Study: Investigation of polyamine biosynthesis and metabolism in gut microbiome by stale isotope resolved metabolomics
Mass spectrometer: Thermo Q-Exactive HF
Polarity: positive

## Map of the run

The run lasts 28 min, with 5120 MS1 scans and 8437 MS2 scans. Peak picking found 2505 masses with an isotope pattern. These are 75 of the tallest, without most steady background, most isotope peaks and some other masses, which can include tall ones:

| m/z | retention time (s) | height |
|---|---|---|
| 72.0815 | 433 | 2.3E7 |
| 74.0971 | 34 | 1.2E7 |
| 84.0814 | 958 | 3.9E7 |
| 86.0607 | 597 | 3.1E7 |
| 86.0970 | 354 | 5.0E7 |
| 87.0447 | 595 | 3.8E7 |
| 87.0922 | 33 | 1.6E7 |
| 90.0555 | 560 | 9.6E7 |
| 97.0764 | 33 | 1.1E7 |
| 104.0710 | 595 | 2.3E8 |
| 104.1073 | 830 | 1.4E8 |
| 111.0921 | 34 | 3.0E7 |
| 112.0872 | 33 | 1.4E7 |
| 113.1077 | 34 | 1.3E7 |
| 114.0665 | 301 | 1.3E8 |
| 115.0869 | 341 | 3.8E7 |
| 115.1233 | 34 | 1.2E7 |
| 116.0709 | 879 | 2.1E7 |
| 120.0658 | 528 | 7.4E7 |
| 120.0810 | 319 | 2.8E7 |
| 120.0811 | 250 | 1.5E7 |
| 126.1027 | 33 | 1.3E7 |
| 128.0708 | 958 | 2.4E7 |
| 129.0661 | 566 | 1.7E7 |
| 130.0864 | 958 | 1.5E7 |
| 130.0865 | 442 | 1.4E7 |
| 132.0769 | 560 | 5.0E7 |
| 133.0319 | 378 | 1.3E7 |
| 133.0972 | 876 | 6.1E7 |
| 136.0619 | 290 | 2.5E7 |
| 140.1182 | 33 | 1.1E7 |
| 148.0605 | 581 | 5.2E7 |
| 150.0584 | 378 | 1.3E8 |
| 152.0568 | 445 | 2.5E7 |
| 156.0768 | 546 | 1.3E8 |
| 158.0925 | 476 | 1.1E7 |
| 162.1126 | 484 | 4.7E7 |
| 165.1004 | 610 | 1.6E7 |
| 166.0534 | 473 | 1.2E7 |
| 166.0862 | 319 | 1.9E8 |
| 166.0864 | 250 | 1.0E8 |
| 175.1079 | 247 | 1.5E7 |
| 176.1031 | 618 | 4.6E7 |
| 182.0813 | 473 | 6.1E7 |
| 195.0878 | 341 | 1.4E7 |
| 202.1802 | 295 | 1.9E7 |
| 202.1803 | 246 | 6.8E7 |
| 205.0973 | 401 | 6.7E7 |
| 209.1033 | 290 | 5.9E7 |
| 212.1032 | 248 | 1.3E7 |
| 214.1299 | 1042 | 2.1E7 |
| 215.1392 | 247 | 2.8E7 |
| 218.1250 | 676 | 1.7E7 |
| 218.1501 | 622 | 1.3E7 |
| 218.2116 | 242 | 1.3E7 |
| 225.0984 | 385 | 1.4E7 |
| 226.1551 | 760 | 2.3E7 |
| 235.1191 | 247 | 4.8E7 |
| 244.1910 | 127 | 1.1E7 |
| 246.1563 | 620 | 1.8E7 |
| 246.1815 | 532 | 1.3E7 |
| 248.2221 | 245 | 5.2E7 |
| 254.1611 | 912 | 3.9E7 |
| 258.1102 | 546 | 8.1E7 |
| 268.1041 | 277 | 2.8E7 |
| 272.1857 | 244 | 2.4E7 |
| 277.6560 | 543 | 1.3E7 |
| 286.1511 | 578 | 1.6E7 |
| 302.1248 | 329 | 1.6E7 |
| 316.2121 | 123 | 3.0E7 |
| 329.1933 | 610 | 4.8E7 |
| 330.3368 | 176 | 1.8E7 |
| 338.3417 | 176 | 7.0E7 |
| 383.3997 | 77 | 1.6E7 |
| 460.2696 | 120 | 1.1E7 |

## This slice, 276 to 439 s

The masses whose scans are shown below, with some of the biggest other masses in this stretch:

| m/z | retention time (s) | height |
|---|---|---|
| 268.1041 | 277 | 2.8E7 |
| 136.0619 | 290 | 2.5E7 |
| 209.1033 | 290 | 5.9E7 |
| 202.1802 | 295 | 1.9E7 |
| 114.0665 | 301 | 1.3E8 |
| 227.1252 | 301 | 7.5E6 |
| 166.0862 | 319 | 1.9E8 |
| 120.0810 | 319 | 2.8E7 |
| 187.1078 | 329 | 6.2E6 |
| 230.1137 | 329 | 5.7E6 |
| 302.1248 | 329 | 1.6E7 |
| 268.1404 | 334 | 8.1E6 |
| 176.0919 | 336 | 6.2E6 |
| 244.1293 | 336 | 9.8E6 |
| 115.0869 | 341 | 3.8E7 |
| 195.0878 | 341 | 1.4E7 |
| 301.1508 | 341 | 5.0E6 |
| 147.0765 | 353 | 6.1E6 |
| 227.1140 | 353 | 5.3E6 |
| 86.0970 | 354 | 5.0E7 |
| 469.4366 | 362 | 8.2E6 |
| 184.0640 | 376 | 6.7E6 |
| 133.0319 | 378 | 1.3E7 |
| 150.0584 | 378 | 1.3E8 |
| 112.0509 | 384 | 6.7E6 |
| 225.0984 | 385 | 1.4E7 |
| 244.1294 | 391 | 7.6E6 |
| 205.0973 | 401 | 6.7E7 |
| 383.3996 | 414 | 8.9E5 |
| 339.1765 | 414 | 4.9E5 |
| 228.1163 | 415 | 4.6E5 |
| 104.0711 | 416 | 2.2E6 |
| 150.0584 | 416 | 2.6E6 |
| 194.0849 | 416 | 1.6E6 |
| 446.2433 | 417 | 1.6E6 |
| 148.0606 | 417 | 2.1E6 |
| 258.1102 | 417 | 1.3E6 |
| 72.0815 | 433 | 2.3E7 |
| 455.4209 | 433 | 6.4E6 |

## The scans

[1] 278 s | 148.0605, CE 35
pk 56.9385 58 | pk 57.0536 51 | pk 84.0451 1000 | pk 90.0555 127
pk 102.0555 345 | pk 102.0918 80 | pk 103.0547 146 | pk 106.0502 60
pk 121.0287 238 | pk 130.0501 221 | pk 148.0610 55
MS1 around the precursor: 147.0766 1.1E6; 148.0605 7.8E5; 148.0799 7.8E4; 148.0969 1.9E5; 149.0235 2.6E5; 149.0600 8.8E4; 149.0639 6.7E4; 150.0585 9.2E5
Composition C5H10NO4+; not identified further. Confidence 1.00.
Assigned peaks: 148.0610 C5H10NO4+ (precursor); 130.0501 C5H8NO3+ loss of H2O; 106.0502 C3H8NO3+ loss of C2H2O; 102.0555 C4H8NO2+ loss of CH2O2; 90.0555 C3H8NO2+ loss of C2H2O2; 84.0451 C4H6NO+ loss of CH2O2 + H2O

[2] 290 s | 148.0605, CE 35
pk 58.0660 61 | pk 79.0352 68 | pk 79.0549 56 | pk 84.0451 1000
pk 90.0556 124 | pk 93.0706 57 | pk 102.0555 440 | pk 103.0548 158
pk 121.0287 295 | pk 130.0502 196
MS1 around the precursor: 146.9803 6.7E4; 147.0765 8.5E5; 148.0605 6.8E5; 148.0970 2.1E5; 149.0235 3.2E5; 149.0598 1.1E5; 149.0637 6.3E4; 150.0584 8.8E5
[M+H]+ of C5H9NO4, probably glutamic acid, NC(CCC(=O)O)C(=O)O. Confidence 0.73.
Structure candidates for C5H9NO4 [M+H]+, most likely first: glutamic acid, NC(CCC(=O)O)C(=O)O: 73%; none of these: 27%
Assigned peaks: 130.0502 C5H8NO3+ loss of H2O; 102.0555 C4H8NO2+ loss of CH2O2; 90.0556 C3H8NO2+ loss of C2H2O2; 84.0451 C4H6NO+ loss of CH2O2 + H2O; 58.0660 C3H8N+ loss of C2H2O4

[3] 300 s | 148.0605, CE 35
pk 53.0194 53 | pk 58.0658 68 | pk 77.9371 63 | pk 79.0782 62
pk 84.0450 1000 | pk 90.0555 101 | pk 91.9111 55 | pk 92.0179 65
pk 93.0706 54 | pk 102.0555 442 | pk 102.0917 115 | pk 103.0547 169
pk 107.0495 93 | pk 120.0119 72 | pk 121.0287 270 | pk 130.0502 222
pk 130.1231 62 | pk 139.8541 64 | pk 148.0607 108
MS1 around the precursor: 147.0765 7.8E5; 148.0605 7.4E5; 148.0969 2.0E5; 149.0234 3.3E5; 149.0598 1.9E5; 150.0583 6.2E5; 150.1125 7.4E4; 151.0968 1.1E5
Likely formula C5H9NO4 ([M+H]+, ion C5H10NO4+). Confidence 0.89.
Structure candidates for C5H9NO4 [M+H]+, most likely first: glutamic acid, NC(CCC(=O)O)C(=O)O: 43%; threo-beta-Methylaspartic acid, CC(C(=O)O)C(N)C(=O)O: 14%; 4-Hydroxyglutamate semialdehyde, NC(CC(O)C=O)C(=O)O: 7%; none of these: 36%
Assigned peaks: 148.0607 C5H10NO4+ (precursor); 130.0502 C5H8NO3+ loss of H2O; 102.0555 C4H8NO2+ loss of CH2O2; 90.0555 C3H8NO2+ loss of C2H2O2; 84.0450 C4H6NO+ loss of CH2O2 + H2O; 58.0658 C3H8N+ loss of C2H2O4

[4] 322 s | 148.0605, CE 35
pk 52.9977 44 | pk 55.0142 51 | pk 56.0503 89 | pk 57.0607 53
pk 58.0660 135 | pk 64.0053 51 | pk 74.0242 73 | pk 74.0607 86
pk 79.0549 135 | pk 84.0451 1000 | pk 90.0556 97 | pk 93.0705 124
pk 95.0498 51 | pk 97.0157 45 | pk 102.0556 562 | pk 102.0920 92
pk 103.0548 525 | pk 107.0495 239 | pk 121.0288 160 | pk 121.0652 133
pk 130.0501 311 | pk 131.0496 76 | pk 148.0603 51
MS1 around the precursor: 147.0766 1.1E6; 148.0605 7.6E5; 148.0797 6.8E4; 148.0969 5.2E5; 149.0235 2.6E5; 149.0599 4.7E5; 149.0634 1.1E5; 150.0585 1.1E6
[M+H]+ of C5H9NO4, probably glutamic acid, NC(CCC(=O)O)C(=O)O. Confidence 0.90.
Structure candidates for C5H9NO4 [M+H]+, most likely first: glutamic acid, NC(CCC(=O)O)C(=O)O: 90%; none of these: 10%
Assigned peaks: 148.0603 C5H10NO4+ (precursor); 130.0501 C5H8NO3+ loss of H2O; 102.0556 C4H8NO2+ loss of CH2O2; 90.0556 C3H8NO2+ loss of C2H2O2; 84.0451 C4H6NO+ loss of CH2O2 + H2O; 74.0607 C3H8NO+ loss of C2H2O3; 74.0242 C2H4NO2+ loss of C3H6O2; 58.0660 C3H8N+ loss of C2H2O4; 56.0503 C3H6N+ loss of C2H4O4

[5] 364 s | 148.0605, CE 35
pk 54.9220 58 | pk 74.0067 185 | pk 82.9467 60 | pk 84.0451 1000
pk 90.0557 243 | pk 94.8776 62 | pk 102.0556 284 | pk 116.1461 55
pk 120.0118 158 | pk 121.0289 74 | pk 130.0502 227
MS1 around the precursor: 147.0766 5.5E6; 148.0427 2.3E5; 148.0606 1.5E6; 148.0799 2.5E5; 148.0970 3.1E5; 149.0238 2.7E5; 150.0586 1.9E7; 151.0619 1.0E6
[M+H]+ of C5H9NO4, probably glutamic acid, NC(CCC(=O)O)C(=O)O. Confidence 0.72.
Structure candidates for C5H9NO4 [M+H]+, most likely first: glutamic acid, NC(CCC(=O)O)C(=O)O: 72%; none of these: 28%
Assigned peaks: 130.0502 C5H8NO3+ loss of H2O; 102.0556 C4H8NO2+ loss of CH2O2; 90.0557 C3H8NO2+ loss of C2H2O2; 84.0451 C4H6NO+ loss of CH2O2 + H2O

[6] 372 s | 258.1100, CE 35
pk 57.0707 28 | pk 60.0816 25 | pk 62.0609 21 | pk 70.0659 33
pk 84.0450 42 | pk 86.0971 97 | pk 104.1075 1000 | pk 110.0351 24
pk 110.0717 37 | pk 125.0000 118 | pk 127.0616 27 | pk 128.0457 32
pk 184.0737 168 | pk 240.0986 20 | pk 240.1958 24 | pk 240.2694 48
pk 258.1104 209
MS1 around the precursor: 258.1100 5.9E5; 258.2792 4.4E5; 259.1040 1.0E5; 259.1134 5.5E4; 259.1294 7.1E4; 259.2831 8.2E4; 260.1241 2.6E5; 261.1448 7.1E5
Level 2: Glycero-3-phosphocholine | C8H21NO6P | [M]+ | C[N+](C)(C)CCOP(=O)(O)OCC(O)CO.
Assigned peaks: 258.1104 C8H21NO6P+ (precursor); 184.0737 C5H15NO4P+ loss of C3H6O2; 125.0000 C2H6O4P+ loss of C6H15NO2; 104.1075 C5H14NO+ loss of C3H7O5P; 86.0971 C5H12N+ loss of C3H9O6P; 60.0816 C3H10N+ loss of C5H11O6P

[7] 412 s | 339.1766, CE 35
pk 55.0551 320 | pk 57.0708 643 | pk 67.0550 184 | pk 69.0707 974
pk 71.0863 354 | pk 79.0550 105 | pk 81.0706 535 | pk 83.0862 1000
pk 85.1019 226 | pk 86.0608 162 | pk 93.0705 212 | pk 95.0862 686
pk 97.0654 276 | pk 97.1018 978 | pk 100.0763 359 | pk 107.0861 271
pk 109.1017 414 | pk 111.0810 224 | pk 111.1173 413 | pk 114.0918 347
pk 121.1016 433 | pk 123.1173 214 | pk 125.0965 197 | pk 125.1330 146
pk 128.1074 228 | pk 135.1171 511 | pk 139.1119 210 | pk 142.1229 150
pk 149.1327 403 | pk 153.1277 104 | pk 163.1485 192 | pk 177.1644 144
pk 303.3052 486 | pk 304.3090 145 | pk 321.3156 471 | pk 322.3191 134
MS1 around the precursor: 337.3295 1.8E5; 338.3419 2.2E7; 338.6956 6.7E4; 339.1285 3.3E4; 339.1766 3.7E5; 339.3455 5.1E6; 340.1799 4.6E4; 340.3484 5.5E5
Formula candidates: C13H27N2O8+, score 0.70. Under C13H27N2O8+: fragments: 163.1485 C12H19+, 153.1277 C10H17O+, 149.1327 C11H17+, 142.1229 C8H16NO+, 139.1119 C9H15O+, 135.1171 C10H15+, 128.1074 C7H14NO+, 125.1330 C9H17+, 125.0965 C8H13O+, 123.1173 C9H15+, 121.1016 C9H13+, 114.0918 C6H12NO+, 111.1173 C8H15+, 111.0810 C7H11O+, 109.1017 C8H13+, 107.0861 C8H11+, 100.0763 C5H10NO+, 97.1018 C7H13+, 97.0654 C6H9O+, 95.0862 C7H11+, 93.0705 C7H9+, 86.0608 C4H8NO+, 85.1019 C6H13+, 83.0862 C6H11+, 81.0706 C6H9+, 79.0550 C6H7+, 71.0863 C5H11+, 69.0707 C5H9+, 67.0550 C5H7+, 57.0708 C4H9+, 55.0551 C4H7+. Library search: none. The spectrum may be mixed.

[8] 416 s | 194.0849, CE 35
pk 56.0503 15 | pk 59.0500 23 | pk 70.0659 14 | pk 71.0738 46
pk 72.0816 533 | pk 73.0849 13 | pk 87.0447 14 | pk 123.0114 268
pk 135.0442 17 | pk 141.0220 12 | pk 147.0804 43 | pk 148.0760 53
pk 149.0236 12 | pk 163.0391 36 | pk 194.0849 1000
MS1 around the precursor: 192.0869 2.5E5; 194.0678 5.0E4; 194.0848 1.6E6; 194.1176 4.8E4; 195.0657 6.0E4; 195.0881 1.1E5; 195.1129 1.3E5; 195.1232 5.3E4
Composition C7H16NO3S+; not identified further. Another ion of the same compound would help confirm this. Confidence 0.97.
Assigned peaks: 194.0849 C7H16NO3S+ (precursor); 123.0114 C3H7O3S+ loss of C4H9N; 72.0816 C4H10N+ loss of C3H6O3S; 59.0500 C3H7O+ loss of C4H9NO2S

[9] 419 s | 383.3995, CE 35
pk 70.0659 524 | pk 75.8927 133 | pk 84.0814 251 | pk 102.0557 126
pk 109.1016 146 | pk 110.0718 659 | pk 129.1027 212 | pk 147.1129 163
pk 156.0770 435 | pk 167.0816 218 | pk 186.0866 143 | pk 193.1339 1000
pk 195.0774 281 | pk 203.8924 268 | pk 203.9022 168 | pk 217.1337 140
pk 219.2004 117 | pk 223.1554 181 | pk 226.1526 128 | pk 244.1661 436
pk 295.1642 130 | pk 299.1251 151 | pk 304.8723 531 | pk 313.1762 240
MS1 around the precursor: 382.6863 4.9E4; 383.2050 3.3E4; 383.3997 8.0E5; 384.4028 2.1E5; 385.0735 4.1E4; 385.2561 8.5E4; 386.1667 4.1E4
Tentative composition C24H51N2O+. Another ion of the same compound would help confirm this. Much of the strong signal is not assigned to this ion.

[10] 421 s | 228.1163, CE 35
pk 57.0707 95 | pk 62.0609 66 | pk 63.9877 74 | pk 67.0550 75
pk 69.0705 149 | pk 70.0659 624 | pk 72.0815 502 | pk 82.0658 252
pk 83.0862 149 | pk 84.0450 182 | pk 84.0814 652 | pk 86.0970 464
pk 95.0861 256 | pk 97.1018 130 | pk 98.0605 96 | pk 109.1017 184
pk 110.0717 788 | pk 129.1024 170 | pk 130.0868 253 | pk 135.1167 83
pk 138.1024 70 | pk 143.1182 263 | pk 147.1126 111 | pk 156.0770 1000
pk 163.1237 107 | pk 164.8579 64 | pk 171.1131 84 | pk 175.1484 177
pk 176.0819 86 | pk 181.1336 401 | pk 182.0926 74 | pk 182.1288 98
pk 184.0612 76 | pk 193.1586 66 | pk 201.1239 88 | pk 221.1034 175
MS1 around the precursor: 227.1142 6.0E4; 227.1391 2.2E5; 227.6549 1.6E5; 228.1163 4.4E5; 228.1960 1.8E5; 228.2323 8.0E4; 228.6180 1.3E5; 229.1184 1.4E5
Fragments with one fitting formula: 163.1237 C10H15N2+, 143.1182 C7H15N2O+, 129.1024 C6H13N2O+, 110.0717 C5H8N3+, 109.1017 C8H13+, 98.0605 C5H8NO+, 97.1018 C7H13+, 95.0861 C7H11+, 86.0970 C5H12N+, 84.0814 C5H10N+, 84.0450 C4H6NO+, 83.0862 C6H11+, 82.0658 C5H8N+, 72.0815 C4H10N+, 70.0659 C4H8N+, 69.0705 C5H9+, 67.0550 C5H7+. Formula: undetermined. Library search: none. The spectrum may be mixed.

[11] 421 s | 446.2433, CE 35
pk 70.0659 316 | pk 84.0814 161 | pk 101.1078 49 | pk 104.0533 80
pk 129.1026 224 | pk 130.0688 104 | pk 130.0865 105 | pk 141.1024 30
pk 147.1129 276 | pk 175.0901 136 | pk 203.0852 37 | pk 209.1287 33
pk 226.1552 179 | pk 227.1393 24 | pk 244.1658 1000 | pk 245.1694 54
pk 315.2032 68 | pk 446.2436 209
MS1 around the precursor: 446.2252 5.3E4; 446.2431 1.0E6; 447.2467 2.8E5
Likely formula C19H35N5O5S ([M+H]+, ion C19H36N5O5S+). Confidence 0.99.
Structure candidates for C19H35N5O5S [M+H]+, most likely first: CSCCC(N)C(=O)NC(C)C(=O)N1CCCC1C(=O)NC(CCCCN)C(=O)O (in silico): 23%; none of these: 77%
Assigned peaks: 446.2436 C19H36N5O5S+ (precursor); 315.2032 C14H27N4O4+ loss of C5H9NOS; 244.1658 C11H22N3O3+; 226.1552 C11H20N3O2+; 175.0901 C7H15N2OS+; 147.1129 C6H15N2O2+; 130.0865 C6H12NO2+; 130.0688 C6H12NS+; 129.1026 C6H13N2O+; 104.0533 C4H10NS+; 101.1078 C5H13N2+; 84.0814 C5H10N+; 70.0659 C4H8N+

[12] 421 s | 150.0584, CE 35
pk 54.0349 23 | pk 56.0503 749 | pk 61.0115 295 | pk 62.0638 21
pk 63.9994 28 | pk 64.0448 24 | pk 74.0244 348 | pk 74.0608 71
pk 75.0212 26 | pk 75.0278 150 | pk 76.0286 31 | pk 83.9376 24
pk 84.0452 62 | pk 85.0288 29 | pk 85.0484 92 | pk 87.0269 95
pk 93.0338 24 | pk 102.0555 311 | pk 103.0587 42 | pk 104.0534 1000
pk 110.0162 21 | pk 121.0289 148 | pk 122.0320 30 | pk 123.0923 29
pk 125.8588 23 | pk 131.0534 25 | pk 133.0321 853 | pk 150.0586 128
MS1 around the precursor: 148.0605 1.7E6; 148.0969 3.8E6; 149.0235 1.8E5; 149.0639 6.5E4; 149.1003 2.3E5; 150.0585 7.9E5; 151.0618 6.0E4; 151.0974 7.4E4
[M+H]+ of Methionine (C5H11NO2S); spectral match. C(=O)(O)C(N)CCSC.
Assigned peaks: 150.0586 C5H12NO2S+ (precursor); 133.0321 C5H9O2S+ loss of NH3; 104.0534 C4H10NS+ loss of CH2O2; 102.0555 C4H8NO2+ loss of CH4S; 87.0269 C4H7S+ loss of CH5NO2; 85.0288 C4H5O2+; 84.0452 C4H6NO+; 74.0608 C3H8NO+ loss of C2H4OS; 74.0244 C2H4NO2+ loss of C3H8S; 61.0115 C2H5S+ loss of C3H7NO2; 56.0503 C3H6N+ loss of C2H6O2S

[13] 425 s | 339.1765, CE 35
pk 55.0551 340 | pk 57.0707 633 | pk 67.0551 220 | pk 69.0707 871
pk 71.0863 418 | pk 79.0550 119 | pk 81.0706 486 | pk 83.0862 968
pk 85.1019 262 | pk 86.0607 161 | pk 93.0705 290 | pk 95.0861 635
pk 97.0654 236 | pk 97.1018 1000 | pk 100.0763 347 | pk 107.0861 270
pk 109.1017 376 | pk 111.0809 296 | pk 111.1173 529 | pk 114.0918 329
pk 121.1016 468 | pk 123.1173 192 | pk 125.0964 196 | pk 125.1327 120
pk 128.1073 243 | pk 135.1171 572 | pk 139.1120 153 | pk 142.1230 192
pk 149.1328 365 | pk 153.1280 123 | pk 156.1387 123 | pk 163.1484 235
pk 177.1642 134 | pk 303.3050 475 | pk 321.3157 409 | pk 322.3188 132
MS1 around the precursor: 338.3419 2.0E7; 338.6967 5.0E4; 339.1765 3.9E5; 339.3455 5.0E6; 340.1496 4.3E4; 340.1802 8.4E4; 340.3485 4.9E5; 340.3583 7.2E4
Formula candidates: C13H27N2O8+, score 0.63. Under C13H27N2O8+: peaks explained: 163.1484 C12H19+, 156.1387 C9H18NO+, 153.1280 C10H17O+, 149.1328 C11H17+, 142.1230 C8H16NO+, 139.1120 C9H15O+, 135.1171 C10H15+, 128.1073 C7H14NO+, 125.1327 C9H17+, 125.0964 C8H13O+, 123.1173 C9H15+, 121.1016 C9H13+, 114.0918 C6H12NO+, 111.1173 C8H15+, 111.0809 C7H11O+, 109.1017 C8H13+, 107.0861 C8H11+, 100.0763 C5H10NO+, 97.1018 C7H13+, 97.0654 C6H9O+, 95.0861 C7H11+, 93.0705 C7H9+, 86.0607 C4H8NO+, 85.1019 C6H13+, 83.0862 C6H11+, 81.0706 C6H9+, 79.0550 C6H7+, 71.0863 C5H11+, 69.0707 C5H9+, 67.0551 C5H7+, 57.0707 C4H9+, 55.0551 C4H7+. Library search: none. The spectrum may be mixed.

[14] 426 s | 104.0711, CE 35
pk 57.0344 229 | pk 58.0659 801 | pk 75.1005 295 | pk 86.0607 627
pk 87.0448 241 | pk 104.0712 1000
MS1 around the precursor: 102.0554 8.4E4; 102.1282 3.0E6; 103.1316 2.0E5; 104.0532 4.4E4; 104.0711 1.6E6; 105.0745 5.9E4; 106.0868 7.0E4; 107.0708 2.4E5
Likely formula C4H9NO2 ([M+H]+, ion C4H10NO2+). Confidence 0.75.
Structure candidates for C4H9NO2 [M+H]+, most likely first: 2-(aminomethyl)-3-hydroxypropanal, NCC(C=O)CO: 12%; 4-amino-3-hydroxybutan-2-one, CC(=O)C(O)CN: 6%; 3-aminoisobutanoic acid, CC(CN)C(=O)O: 4%; none of these: 78%
Assigned peaks: 104.0712 C4H10NO2+ (precursor); 87.0448 C4H7O2+ loss of NH3; 86.0607 C4H8NO+ loss of H2O; 58.0659 C3H8N+ loss of CH2O2; 57.0344 C3H5O+ loss of CH5NO

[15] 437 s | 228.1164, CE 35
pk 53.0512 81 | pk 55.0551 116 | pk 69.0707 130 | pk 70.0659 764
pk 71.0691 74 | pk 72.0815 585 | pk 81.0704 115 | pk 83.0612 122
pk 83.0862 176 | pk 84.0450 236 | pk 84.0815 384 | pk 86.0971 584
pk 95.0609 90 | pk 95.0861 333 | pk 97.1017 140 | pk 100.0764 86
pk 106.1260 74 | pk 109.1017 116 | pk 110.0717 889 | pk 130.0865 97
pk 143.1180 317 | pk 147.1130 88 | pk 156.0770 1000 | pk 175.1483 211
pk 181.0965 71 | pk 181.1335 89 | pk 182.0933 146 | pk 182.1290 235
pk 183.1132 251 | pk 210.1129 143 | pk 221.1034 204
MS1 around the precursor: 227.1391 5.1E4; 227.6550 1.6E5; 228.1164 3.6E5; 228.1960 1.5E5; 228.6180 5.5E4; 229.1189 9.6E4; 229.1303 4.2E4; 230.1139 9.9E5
Fragments with one fitting formula: 143.1180 C7H15N2O+, 110.0717 C5H8N3+, 109.1017 C8H13+, 100.0764 C5H10NO+, 97.1017 C7H13+, 95.0861 C7H11+, 95.0609 C5H7N2+, 86.0971 C5H12N+, 84.0815 C5H10N+, 84.0450 C4H6NO+, 83.0862 C6H11+, 83.0612 C4H7N2+, 81.0704 C6H9+, 72.0815 C4H10N+, 70.0659 C4H8N+, 69.0707 C5H9+. Formula: undetermined. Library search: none. The spectrum may be mixed.

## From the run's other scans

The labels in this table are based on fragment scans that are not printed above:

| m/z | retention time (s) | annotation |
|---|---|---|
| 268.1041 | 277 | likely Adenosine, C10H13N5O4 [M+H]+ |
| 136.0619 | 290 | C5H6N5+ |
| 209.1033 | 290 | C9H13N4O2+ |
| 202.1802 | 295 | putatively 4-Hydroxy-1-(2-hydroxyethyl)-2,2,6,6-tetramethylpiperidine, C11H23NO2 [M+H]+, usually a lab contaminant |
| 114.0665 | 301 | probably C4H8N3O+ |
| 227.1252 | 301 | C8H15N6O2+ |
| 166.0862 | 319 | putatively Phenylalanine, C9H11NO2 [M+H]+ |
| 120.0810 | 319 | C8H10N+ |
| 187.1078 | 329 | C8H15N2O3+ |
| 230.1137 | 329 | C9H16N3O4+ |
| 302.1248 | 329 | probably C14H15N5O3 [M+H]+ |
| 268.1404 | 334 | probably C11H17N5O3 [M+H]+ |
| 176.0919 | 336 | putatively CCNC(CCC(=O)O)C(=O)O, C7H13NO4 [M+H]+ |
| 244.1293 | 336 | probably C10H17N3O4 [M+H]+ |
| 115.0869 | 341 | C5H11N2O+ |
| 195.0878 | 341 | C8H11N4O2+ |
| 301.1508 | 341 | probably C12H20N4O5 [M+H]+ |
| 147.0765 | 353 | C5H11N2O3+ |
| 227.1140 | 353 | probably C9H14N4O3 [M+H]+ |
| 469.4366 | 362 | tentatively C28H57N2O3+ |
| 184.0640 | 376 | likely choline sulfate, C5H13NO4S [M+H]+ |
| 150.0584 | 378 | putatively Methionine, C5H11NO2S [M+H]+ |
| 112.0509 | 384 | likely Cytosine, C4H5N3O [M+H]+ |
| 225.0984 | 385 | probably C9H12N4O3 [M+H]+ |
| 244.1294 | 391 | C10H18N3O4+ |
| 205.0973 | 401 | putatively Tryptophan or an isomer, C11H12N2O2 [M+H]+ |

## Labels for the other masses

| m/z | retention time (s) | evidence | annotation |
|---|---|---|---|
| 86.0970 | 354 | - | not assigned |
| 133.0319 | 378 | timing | probably [M+H-NH3]+ of the molecule that gives 150.0584 (putatively Methionine) |
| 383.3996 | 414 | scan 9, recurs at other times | tentatively C24H51N2O+ (the spectrum may be mixed) (perhaps background, or a peak's tail) |
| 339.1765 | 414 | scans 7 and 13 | not assigned |
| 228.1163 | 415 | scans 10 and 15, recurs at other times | not assigned (perhaps background, or a peak's tail) |
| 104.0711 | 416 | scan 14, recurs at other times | probably C4H9NO2 [M+H]+ (perhaps background, or a peak's tail) |
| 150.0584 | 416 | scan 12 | putatively Methionine, C5H11NO2S [M+H]+ |
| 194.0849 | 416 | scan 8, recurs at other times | probably C7H16NO3S+ (perhaps background, or a peak's tail) |
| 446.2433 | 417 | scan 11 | probably C19H35N5O5S [M+H]+ |
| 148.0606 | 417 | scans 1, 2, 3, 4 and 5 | likely glutamic acid, C5H9NO4 [M+H]+ |
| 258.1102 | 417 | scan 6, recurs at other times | putatively Glycero-3-phosphocholine, C8H21NO6P [M]+ (perhaps background, or a peak's tail) |
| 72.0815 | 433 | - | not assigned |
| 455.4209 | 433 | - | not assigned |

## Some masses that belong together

- At 378 s, 2 masses probably come from one molecule, putatively Methionine (C5H11NO2S): 150.0584 [M+H]+ and 133.0319 [M+H-NH3]+.